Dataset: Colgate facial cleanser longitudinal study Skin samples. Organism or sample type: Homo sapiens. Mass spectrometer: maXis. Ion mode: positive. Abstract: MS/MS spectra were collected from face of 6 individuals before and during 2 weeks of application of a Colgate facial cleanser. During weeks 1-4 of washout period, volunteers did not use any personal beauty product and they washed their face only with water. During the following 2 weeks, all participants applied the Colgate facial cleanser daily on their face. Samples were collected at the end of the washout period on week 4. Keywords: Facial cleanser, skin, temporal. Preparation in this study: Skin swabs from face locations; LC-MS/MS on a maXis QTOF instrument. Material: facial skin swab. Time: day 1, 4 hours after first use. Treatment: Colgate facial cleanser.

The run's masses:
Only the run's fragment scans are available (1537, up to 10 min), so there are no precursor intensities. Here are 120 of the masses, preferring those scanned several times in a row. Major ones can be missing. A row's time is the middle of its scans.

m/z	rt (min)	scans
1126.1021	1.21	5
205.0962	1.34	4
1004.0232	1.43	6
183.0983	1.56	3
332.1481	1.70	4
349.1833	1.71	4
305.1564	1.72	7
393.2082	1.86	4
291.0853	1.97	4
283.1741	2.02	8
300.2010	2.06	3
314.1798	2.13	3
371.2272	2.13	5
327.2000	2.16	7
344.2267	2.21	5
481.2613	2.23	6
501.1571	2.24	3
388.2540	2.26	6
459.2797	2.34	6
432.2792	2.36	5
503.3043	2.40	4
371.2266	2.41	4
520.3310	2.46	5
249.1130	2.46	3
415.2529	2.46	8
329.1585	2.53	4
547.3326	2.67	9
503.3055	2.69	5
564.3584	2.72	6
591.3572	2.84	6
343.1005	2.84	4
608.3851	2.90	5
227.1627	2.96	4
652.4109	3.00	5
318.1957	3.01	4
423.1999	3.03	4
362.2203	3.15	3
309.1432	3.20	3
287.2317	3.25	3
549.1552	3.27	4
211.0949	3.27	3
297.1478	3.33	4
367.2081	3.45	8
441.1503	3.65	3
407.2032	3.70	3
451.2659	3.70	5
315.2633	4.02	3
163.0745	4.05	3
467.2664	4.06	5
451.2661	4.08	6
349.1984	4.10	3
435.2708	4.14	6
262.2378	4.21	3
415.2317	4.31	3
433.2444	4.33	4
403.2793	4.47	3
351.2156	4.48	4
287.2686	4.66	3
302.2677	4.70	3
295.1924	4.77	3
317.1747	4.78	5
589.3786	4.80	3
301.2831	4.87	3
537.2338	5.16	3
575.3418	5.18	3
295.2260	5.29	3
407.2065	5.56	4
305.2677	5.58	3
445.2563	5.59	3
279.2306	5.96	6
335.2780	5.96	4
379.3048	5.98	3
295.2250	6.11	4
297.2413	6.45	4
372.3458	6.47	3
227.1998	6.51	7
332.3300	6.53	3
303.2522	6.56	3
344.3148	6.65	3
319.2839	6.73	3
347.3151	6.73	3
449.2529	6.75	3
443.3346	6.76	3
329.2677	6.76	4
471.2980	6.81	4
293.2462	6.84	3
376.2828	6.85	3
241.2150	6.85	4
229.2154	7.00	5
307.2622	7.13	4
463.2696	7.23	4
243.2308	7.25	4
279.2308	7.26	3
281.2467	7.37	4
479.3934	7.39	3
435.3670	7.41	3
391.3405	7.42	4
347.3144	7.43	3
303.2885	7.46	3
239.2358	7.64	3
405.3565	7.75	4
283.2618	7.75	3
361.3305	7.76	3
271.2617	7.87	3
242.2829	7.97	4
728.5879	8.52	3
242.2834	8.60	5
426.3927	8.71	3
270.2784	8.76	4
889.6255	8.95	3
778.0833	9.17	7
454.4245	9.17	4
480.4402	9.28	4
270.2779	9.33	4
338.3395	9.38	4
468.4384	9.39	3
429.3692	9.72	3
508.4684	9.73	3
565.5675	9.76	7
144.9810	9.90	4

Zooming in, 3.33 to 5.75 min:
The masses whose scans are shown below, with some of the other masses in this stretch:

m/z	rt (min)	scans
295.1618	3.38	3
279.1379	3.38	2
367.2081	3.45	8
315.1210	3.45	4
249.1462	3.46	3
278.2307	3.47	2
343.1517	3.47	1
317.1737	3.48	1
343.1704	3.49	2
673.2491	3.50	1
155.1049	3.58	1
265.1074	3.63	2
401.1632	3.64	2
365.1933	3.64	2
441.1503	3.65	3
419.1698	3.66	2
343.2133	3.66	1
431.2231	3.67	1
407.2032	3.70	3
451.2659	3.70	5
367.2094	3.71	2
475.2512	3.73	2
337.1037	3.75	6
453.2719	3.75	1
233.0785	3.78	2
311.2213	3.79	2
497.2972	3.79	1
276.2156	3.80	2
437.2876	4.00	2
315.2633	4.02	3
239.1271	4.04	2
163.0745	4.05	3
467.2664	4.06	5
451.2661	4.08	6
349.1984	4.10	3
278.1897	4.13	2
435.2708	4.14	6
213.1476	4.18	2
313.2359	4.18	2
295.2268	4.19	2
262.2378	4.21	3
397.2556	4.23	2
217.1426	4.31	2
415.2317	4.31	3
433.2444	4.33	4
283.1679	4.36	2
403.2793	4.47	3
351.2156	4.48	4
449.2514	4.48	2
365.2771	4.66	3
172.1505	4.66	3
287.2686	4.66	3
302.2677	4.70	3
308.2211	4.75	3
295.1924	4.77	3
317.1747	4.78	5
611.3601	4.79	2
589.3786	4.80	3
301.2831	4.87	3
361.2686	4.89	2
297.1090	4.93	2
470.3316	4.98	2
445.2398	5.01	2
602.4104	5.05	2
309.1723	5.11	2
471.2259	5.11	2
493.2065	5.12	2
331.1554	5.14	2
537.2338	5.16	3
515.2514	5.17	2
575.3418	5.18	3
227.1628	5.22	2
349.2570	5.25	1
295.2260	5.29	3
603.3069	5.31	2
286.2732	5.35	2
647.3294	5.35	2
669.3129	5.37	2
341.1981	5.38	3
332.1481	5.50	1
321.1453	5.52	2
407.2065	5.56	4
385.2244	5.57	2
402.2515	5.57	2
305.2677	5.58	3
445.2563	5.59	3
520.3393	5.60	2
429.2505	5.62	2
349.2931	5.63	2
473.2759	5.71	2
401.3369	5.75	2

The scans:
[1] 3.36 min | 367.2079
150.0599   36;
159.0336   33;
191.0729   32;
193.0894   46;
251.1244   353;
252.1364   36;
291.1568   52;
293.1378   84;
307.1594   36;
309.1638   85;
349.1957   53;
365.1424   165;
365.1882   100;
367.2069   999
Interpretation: Best ion formula, uncertain: C18H32NaO6+. Confidence 0.61.
Annotated peaks:
251.1244 = C12H20NaO4+
293.1378 = C14H22NaO5+ loss of C4H10O
349.1957 = C18H30NaO5+ loss of H2O
367.2069 = C18H32NaO6+ precursor

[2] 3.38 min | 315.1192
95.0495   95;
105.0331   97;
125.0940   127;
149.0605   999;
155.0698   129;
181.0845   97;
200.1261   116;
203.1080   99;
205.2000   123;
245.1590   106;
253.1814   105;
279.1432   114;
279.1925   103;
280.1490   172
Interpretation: Ion C18H19O5+, likely [M+H]+ of C18H18O5; structure open. A better scan would help confirm this. Confidence 0.76.
Structure candidates for C18H18O5 [M+H]+, most likely first:
Diethylene glycol dibenzoate, O=C(OCCOCCOC(=O)c1ccccc1)c1ccccc1, p=11%
COc1ccc2c(c1)OC1c3cc(OC)c(OC)cc3OCC21, p=3%
not listed, p=86%
Annotated peaks:
95.0495 = C6H7O+
105.0331 = C7H5O+
149.0605 = C9H9O2+
155.0698 = C8H11O3+
181.0845 = C10H13O3+
203.1080 = C13H15O2+

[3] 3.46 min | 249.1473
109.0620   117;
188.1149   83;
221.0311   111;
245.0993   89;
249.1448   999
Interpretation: Best ion formula, uncertain: C13H22NaO3+. A better scan would help confirm this.

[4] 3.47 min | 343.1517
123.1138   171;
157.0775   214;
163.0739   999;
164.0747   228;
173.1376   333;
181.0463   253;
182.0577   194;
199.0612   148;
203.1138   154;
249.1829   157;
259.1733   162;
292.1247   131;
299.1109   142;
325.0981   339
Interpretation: Best ion formula, uncertain: C20H23O5+. A better scan would help confirm this.

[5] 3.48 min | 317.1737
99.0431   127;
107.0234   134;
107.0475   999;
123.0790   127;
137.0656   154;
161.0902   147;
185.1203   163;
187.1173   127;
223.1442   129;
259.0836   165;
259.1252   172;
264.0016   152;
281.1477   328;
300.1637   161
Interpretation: Best ion formula, uncertain: C19H25O4+. Much of the strong signal is not assigned to this ion.

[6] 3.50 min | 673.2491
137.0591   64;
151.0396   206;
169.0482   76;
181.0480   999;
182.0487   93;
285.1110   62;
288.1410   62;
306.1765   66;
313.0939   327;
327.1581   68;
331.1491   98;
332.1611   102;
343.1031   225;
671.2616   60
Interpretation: Ion C34H41O14+, likely [M+H]+ of C34H40O14; structure open. Confidence 0.82. Likely class: Tannins. A better scan would help confirm this.
Annotated peaks:
137.0591 = C8H9O2+
151.0396 = C8H7O3+
169.0482 = C8H9O4+
181.0480 = C9H9O4+
285.1110 = C17H17O4+
313.0939 = C14H17O8+
327.1581 = C20H23O4+
331.1491 = C26H19+
343.1031 = C15H19O9+

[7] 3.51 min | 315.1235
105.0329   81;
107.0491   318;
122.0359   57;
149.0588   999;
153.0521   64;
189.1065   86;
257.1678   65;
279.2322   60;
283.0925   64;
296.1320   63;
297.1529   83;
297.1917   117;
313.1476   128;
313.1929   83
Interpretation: Best ion formula, uncertain: C18H19O5+. Confidence 0.57.
Annotated peaks:
105.0329 = C7H5O+
107.0491 = C7H7O+
149.0588 = C9H9O2+

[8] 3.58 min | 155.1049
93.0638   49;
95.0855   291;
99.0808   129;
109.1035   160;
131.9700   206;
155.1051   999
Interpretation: Best ion formula, uncertain: C9H15O2+. A better scan would help confirm this. Confidence 0.75.
Annotated peaks:
95.0855 = C7H11+ loss of C2H4O2
99.0808 = C6H11O+ loss of C3H4O
155.1051 = C9H15O2+ precursor

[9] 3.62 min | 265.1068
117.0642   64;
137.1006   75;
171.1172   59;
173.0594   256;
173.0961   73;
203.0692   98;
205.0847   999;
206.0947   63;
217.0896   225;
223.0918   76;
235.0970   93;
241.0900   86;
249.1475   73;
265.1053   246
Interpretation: Ion formula C14H17O5+; adduct and structure open. Confidence 0.99.
Annotated peaks:
173.0594 = C11H9O2+ loss of C3H8O3
173.0961 = C12H13O+ loss of C2H4O4
203.0692 = C12H11O3+ loss of C2H6O2
205.0847 = C12H13O3+ loss of C2H4O2
235.0970 = C13H15O4+ loss of CH2O
265.1053 = C14H17O5+ precursor

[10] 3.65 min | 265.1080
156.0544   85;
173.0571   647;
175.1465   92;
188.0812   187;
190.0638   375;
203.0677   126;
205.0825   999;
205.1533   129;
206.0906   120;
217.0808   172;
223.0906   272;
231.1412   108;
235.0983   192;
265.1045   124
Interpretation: Ion formula C14H17O5+; adduct and structure open. A better scan would help confirm this. Much of the strong signal is not assigned to this ion.

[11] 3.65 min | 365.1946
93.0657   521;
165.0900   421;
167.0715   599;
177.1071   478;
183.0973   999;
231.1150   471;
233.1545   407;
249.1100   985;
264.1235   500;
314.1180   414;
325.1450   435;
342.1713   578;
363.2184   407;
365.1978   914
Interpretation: Best ion formula, uncertain: C20H29O6+.

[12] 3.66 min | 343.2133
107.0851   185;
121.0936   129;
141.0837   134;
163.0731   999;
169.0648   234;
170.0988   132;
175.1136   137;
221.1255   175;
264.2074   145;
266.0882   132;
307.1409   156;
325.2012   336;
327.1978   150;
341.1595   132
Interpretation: Mass differences fit H2O to 325.2012. Fragments with one fitting formula: 107.0851 C8H11+.

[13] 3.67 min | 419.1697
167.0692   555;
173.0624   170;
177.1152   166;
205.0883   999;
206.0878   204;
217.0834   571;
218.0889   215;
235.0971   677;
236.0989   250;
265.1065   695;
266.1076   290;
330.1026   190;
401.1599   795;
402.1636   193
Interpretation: Ion formula C22H27O8+; adduct and structure open.

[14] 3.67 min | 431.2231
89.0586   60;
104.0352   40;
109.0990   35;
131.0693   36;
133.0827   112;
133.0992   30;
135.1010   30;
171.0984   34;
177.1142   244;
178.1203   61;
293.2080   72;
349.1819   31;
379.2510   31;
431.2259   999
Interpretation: Best ion formula, uncertain: C19H36NaO9+. Another ion of the same compound would help confirm this.

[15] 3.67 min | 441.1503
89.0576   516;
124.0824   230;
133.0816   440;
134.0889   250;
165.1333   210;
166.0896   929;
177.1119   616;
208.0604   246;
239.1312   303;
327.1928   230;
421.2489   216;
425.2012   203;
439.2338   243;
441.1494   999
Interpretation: Best ion formula, uncertain: C22H26NaO8+. A better scan would help confirm this. Much of the strong signal is not assigned to this ion.

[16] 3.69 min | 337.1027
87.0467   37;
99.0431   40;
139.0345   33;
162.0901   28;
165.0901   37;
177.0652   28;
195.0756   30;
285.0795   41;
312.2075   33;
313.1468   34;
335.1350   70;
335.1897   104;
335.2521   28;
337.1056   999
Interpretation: Best ion formula, uncertain: C18H18NaO5+. Another ion of the same compound would help confirm this.

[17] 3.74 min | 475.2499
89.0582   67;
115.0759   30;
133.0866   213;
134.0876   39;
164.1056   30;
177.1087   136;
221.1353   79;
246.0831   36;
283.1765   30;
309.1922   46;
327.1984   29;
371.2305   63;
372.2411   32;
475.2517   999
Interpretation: Best ion formula, uncertain: C21H40NaO10+. Another ion of the same compound would help confirm this.

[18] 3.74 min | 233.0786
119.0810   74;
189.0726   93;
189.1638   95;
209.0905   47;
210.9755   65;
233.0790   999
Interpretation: Best ion formula, uncertain: C11H14NaO4+. A better scan would help confirm this.

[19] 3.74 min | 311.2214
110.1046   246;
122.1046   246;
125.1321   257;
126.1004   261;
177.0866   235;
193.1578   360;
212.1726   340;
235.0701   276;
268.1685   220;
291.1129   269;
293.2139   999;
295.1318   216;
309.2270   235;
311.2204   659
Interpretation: Ion formula C18H31O4+; adduct and structure open. A better scan would help confirm this. Much of the strong signal is not assigned to this ion.

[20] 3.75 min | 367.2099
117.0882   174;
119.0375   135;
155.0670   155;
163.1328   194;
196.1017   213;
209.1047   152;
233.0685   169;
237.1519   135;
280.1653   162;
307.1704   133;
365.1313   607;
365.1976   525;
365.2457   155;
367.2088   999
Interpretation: Best ion formula, uncertain: C20H31O6+. A better scan would help confirm this. Much of the strong signal is not assigned to this ion.

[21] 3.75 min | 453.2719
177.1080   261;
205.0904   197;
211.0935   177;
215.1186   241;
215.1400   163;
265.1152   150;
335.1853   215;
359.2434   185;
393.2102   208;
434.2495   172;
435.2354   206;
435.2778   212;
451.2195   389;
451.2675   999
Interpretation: Best ion formula, uncertain: C21H41O10+. A better scan would help confirm this. Much of the strong signal is not assigned to this ion.

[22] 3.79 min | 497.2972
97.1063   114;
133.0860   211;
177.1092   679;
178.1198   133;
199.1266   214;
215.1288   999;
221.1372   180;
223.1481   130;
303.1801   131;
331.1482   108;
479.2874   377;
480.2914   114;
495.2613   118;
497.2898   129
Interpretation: Best ion formula, uncertain: C23H45O11+. A better scan would help confirm this. Confidence 0.82.
Structure candidates for C23H44O11 [M+H]+, most likely first:
C#CCOCCOCCOCCOCCOCCOCCOCCOCCOCCOCCO, p=27%
not listed, p=73%
Annotated peaks:
133.0860 = C6H13O3+
215.1288 = C11H19O4+
221.1372 = C10H21O5+
223.1481 = C17H19+
303.1801 = C15H27O6+
479.2874 = C23H43O10+ loss of H2O
497.2898 = C23H45O11+ precursor

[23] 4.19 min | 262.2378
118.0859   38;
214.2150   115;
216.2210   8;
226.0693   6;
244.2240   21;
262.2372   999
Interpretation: Ion formula C14H32NO3+; adduct and structure open. Confidence 0.95. Likely class: Organonitrogen compounds.
Structure candidates for C14H31NO3 [M+H]+, most likely first:
N,N-bis(2-hydroxyethyl)decan-1-amine oxide, CCCCCCCCCC[N+]([O-])(CCO)CCO, p=17%
not listed, p=83%
Annotated peaks:
118.0859 = C5H12NO2+
214.2150 = C13H28NO+ loss of CH4O2
262.2372 = C14H32NO3+ precursor

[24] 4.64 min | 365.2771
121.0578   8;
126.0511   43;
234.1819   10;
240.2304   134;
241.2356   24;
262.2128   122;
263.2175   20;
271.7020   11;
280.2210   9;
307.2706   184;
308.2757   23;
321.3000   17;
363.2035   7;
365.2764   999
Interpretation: [M+Na]+ of C19H38N2O3: Lauramidopropyl betaine, CCCCCCCCCCCC(=O)NCCC[N+](C)(C)CC(=O)[O-], or an isomer much like it. Confidence 0.91.
Annotated peaks:
126.0511 = C4H9NNaO2+
234.1819 = C13H25NNaO+
240.2304 = C15H30NO+
262.2128 = C15H29NNaO+
307.2706 = C17H36N2NaO+ loss of C2H2O2
365.2764 = C19H38N2NaO3+ precursor

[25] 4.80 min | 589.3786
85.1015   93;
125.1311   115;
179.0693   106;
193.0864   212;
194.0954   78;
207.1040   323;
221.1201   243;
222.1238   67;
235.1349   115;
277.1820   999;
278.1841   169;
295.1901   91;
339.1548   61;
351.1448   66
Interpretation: Ion formula C28H61O8S2+; adduct and structure open. Confidence 0.96.
Annotated peaks:
85.1015 = C6H13+
125.1311 = C9H17+
179.0693 = C10H11O3+
193.0864 = C11H13O3+
207.1040 = C9H19O3S+
221.1201 = C10H21O3S+
235.1349 = C11H23O3S+
277.1820 = C14H29O3S+
295.1901 = C17H27O4+

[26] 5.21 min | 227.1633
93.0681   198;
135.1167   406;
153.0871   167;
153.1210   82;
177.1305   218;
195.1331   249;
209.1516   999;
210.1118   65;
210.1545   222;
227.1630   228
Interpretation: Ion C13H23O3+, likely [M+H]+ of C13H22O3; structure open. Confidence 0.95.
Structure candidates for C13H22O3 [M+H]+, most likely first:
Methyl dihydrojasmonate, CCCCCC1C(=O)CCC1CC(=O)OC, p=37%
not listed, p=63%
Annotated peaks:
135.1167 = C10H15+ loss of C3H8O3
209.1516 = C13H21O2+ loss of H2O
227.1630 = C13H23O3+ precursor

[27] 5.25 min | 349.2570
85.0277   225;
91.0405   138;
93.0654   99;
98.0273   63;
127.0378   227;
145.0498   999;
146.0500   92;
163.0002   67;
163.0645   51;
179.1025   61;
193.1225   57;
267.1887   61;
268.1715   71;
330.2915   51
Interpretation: Ion C18H37O6+, likely [M+H]+ of C18H36O6; structure open. Confidence 0.74. Likely class: Fatty Acyls. A better scan would help confirm this.
Structure candidates for C18H36O6 [M+H]+, most likely first:
Lauryl glucoside, CCCCCCCCCCCCOC1OC(CO)C(O)C(O)C1O, p=28%
2-dodecan-2-yloxy-6-(hydroxymethyl)oxane-3,4,5-triol, CCCCCCCCCCC(C)OC1OC(CO)C(O)C(O)C1O, p=11%
not listed, p=61%
Annotated peaks:
85.0277 = C4H5O2+
127.0378 = C6H7O3+
145.0498 = C6H9O4+

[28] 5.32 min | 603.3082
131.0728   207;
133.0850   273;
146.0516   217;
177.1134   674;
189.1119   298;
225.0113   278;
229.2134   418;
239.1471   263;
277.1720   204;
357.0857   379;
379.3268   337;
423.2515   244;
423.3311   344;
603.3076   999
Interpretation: No annotation.

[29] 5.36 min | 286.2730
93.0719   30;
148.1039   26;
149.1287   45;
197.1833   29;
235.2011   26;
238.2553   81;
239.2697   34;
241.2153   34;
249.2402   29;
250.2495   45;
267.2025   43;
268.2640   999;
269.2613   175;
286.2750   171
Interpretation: Ion formula C17H36NO2+; adduct and structure open. A better scan would help confirm this. Confidence 0.95.
Annotated peaks:
268.2640 = C17H34NO+ loss of H2O
286.2750 = C17H36NO2+ precursor

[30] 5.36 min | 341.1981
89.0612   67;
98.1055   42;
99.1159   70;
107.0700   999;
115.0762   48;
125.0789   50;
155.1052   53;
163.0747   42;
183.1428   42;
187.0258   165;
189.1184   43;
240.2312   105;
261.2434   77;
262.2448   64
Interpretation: [M+H]+ of C15H32O6S; a weak lead is 2-(2-undecoxyethoxy)ethyl hydrogen sulfate, CCCCCCCCCCCOCCOCCOS(=O)(=O)O or something close to it. Confidence 0.55. Likely class: Organic sulfuric acids and derivatives.
Annotated peaks:
99.1159 = C7H15+
107.0700 = C4H11O3+
115.0762 = C6H11O2+
155.1052 = C9H15O2+
163.0747 = C10H11O2+
187.0258 = C4H11O6S+
261.2434 = C15H33O3+ loss of SO3

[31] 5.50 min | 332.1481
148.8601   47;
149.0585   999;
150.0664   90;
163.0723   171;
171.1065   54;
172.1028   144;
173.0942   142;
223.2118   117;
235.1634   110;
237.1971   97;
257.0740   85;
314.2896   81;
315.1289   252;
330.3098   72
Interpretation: Ion formula C18H22NO5+; adduct and structure open. Confidence 0.93.
Annotated peaks:
149.0585 = C9H9O2+

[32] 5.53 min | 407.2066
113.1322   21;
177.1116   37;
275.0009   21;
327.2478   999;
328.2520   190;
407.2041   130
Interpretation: Ion C17H36NaO7S+, likely [M+Na]+ of C17H36O7S; structure open. Confidence 0.92.
Structure candidates for C17H36O7S [M+Na]+, most likely first:
2-[2-(2-undecoxyethoxy)ethoxy]ethyl hydrogen sulfate, CCCCCCCCCCCOCCOCCOCCOS(=O)(=O)O, p=46%
not listed, p=54%
Annotated peaks:
327.2478 = C17H36NaO4+ loss of SO3
407.2041 = C17H36NaO7S+ precursor

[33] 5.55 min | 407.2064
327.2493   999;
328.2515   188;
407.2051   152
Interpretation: Ion C17H36NaO7S+, likely [M+Na]+ of C17H36O7S; structure open. Confidence 0.93.
Structure candidates for C17H36O7S [M+Na]+, most likely first:
2-[2-(2-undecoxyethoxy)ethoxy]ethyl hydrogen sulfate, CCCCCCCCCCCOCCOCCOCCOS(=O)(=O)O, p=45%
not listed, p=55%
Annotated peaks:
327.2493 = C17H36NaO4+ loss of SO3
407.2051 = C17H36NaO7S+ precursor

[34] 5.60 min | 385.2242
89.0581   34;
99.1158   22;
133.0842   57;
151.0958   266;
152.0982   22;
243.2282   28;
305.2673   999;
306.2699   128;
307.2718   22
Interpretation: Comes out with scan 32, and the two masses fit one molecule, C17H36O7S, as [M+Na]+ there and [M+H]+ here. [M+H]+ of C17H36O7S; a weak lead is 2-[2-(2-undecoxyethoxy)ethoxy]ethyl hydrogen sulfate, CCCCCCCCCCCOCCOCCOCCOS(=O)(=O)O or something close to it. Confidence 0.62. Likely class: Organic sulfuric acids and derivatives.
Annotated peaks:
151.0958 = C6H15O4+
305.2673 = C17H37O4+ loss of SO3

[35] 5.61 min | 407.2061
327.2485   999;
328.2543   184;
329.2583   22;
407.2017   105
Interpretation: Elutes with scan 34, and together they fit one molecule, C17H36O7S, as [M+H]+ there and [M+Na]+ here. The ion is then C17H36NaO7S+.
Structure candidates for C17H36O7S [M+Na]+, most likely first:
2-[2-(2-undecoxyethoxy)ethoxy]ethyl hydrogen sulfate, CCCCCCCCCCCOCCOCCOCCOS(=O)(=O)O, p=46%
not listed, p=54%
Annotated peaks:
327.2485 = C17H36NaO4+ loss of SO3

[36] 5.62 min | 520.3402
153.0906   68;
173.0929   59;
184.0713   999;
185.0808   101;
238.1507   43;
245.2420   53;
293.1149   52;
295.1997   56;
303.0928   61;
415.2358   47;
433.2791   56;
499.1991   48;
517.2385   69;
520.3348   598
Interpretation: Ion formula C26H51NO7P+; adduct and structure open. Confidence 0.98. Likely class: Glycerophospholipids.
Annotated peaks:
153.0906 = C9H13O2+
185.0808 = C9H13O4+
293.1149 = C12H22O6P+
520.3348 = C26H51NO7P+ precursor

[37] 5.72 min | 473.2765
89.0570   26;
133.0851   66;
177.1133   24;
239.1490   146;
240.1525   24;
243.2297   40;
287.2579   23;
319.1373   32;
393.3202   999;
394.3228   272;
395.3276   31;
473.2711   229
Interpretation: Ion C21H45O9S+, likely [M+H]+ of C21H44O9S; structure open. Confidence 0.91. Likely class: Organic sulfuric acids and derivatives.
Structure candidates for C21H44O9S [M+H]+, most likely first:
CCCCCCCCCCCOCCOCCOCCOCCOCCOS(=O)(=O)O (in silico), p=20%
not listed, p=80%
Annotated peaks:
133.0851 = C6H13O3+
239.1490 = C10H23O6+
243.2297 = C15H31O2+
393.3202 = C21H45O6+ loss of SO3

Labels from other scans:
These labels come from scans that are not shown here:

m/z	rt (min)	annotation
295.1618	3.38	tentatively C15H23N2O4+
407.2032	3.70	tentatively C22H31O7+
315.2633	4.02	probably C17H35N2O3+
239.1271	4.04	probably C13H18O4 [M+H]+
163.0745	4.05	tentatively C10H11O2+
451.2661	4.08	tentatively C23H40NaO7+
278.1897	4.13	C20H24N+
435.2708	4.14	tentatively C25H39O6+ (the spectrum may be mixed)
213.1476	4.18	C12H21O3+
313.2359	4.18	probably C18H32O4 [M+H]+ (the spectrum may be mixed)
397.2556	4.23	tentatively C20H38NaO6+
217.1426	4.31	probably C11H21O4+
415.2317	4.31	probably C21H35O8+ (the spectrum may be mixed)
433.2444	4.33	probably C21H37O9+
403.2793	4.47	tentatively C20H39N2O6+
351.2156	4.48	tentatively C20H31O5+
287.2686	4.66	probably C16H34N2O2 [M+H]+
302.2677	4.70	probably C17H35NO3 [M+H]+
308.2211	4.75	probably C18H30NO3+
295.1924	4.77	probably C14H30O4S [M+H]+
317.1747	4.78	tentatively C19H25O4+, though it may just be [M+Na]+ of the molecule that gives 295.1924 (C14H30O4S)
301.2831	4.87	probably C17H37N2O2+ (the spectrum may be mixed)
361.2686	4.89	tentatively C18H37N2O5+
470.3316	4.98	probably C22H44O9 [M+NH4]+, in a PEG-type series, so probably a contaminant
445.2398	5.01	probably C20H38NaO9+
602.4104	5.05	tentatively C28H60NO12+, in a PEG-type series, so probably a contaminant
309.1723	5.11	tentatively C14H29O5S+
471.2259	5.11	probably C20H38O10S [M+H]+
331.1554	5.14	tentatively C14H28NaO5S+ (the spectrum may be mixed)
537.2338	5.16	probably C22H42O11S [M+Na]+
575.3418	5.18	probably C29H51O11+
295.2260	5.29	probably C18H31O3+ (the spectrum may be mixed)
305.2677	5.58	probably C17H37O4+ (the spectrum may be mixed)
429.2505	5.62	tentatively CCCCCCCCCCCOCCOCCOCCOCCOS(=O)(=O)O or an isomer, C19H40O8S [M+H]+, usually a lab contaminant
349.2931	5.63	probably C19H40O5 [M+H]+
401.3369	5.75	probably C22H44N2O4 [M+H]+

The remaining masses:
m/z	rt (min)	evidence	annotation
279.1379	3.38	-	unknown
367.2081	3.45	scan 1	tentatively C18H32NaO6+
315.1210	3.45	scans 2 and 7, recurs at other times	probably C18H18O5 [M+H]+ (perhaps background, or a peak's tail)
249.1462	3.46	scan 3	tentatively C13H22NaO3+
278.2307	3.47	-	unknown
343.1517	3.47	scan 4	tentatively C20H23O5+
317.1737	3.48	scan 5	tentatively C19H25O4+ (the spectrum may be mixed)
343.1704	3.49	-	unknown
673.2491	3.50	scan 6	probably C34H40O14 [M+H]+
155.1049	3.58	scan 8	tentatively C9H15O2+
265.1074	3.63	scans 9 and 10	C14H17O5+
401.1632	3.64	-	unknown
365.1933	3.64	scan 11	tentatively C20H29O6+
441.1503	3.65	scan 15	tentatively C22H26NaO8+ (the spectrum may be mixed)
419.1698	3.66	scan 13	probably C22H27O8+
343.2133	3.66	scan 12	unknown
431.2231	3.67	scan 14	tentatively C19H36NaO9+
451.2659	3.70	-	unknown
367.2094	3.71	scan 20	tentatively C20H31O6+ (the spectrum may be mixed)
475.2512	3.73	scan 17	tentatively C21H40NaO10+
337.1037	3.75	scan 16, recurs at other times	tentatively C18H18NaO5+ (perhaps background, or a peak's tail)
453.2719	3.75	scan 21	tentatively C21H41O10+ (the spectrum may be mixed)
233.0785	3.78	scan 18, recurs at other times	tentatively C11H14NaO4+ (perhaps background, or a peak's tail)
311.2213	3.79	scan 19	probably C18H31O4+ (the spectrum may be mixed)
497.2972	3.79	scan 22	tentatively C23H45O11+
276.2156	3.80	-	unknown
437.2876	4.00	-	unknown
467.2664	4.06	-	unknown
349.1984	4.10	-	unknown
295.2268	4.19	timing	probably [M+H-H2O]+ of the molecule that gives 313.2359 (C18H32O4)
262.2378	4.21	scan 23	C14H32NO3+
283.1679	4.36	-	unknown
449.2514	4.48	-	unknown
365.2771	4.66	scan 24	Lauramidopropyl betaine or an isomer, C19H38N2O3 [M+Na]+, usually a lab contaminant
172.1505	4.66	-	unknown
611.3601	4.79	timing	probably [2M+Na]+ of the molecule that gives 295.1924 (C14H30O4S)
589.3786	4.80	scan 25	C28H61O8S2+
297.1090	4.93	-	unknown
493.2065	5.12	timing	probably [M+Na]+ of the molecule that gives 471.2259 (C20H38O10S)
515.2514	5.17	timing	probably [M+H]+ of the molecule that gives 537.2338 (C22H42O11S)
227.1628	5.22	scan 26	probably C13H22O3 [M+H]+
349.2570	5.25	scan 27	probably C18H36O6 [M+H]+
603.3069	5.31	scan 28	unknown
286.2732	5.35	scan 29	probably C17H36NO2+
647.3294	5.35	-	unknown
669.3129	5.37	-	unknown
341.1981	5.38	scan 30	tentatively 2-(2-undecoxyethoxy)ethyl hydrogen sulfate or an isomer, C15H32O6S [M+H]+, usually a lab contaminant
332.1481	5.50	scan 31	C18H22NO5+
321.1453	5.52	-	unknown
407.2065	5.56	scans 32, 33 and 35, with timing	probably [M+Na]+ of the molecule that gives 385.2244 (C17H36O7S), usually a lab contaminant
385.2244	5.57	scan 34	tentatively 2-[2-(2-undecoxyethoxy)ethoxy]ethyl hydrogen sulfate or an isomer, C17H36O7S [M+H]+, usually a lab contaminant
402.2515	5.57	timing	probably [M+NH4]+ of the molecule that gives 385.2244 (C17H36O7S), usually a lab contaminant
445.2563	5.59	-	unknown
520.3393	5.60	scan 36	C26H51NO7P+
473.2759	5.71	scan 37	probably C21H44O9S [M+H]+, in a PEG-type series, so probably a contaminant

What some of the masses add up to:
- At 4.18 min, 2 masses probably come from one molecule, C18H32O4: 313.2359 [M+H]+ and 295.2268 [M+H-H2O]+.
- At 4.77 min, 2 masses probably come from one molecule, C14H30O4S: 295.1924 [M+H]+ and 611.3601 [2M+Na]+.
- At 5.11 min, 2 masses probably come from one molecule, C20H38O10S: 471.2259 [M+H]+ and 493.2065 [M+Na]+.
- At 5.16 min, 2 masses probably come from one molecule, C22H42O11S: 537.2338 [M+Na]+ and 515.2514 [M+H]+.
- At 5.57 min, 3 masses probably come from one molecule, tentatively 2-[2-(2-undecoxyethoxy)ethoxy]ethyl hydrogen sulfate or an isomer (C17H36O7S), usually a lab contaminant: 385.2244 [M+H]+, 407.2065 [M+Na]+ and 402.2515 [M+NH4]+.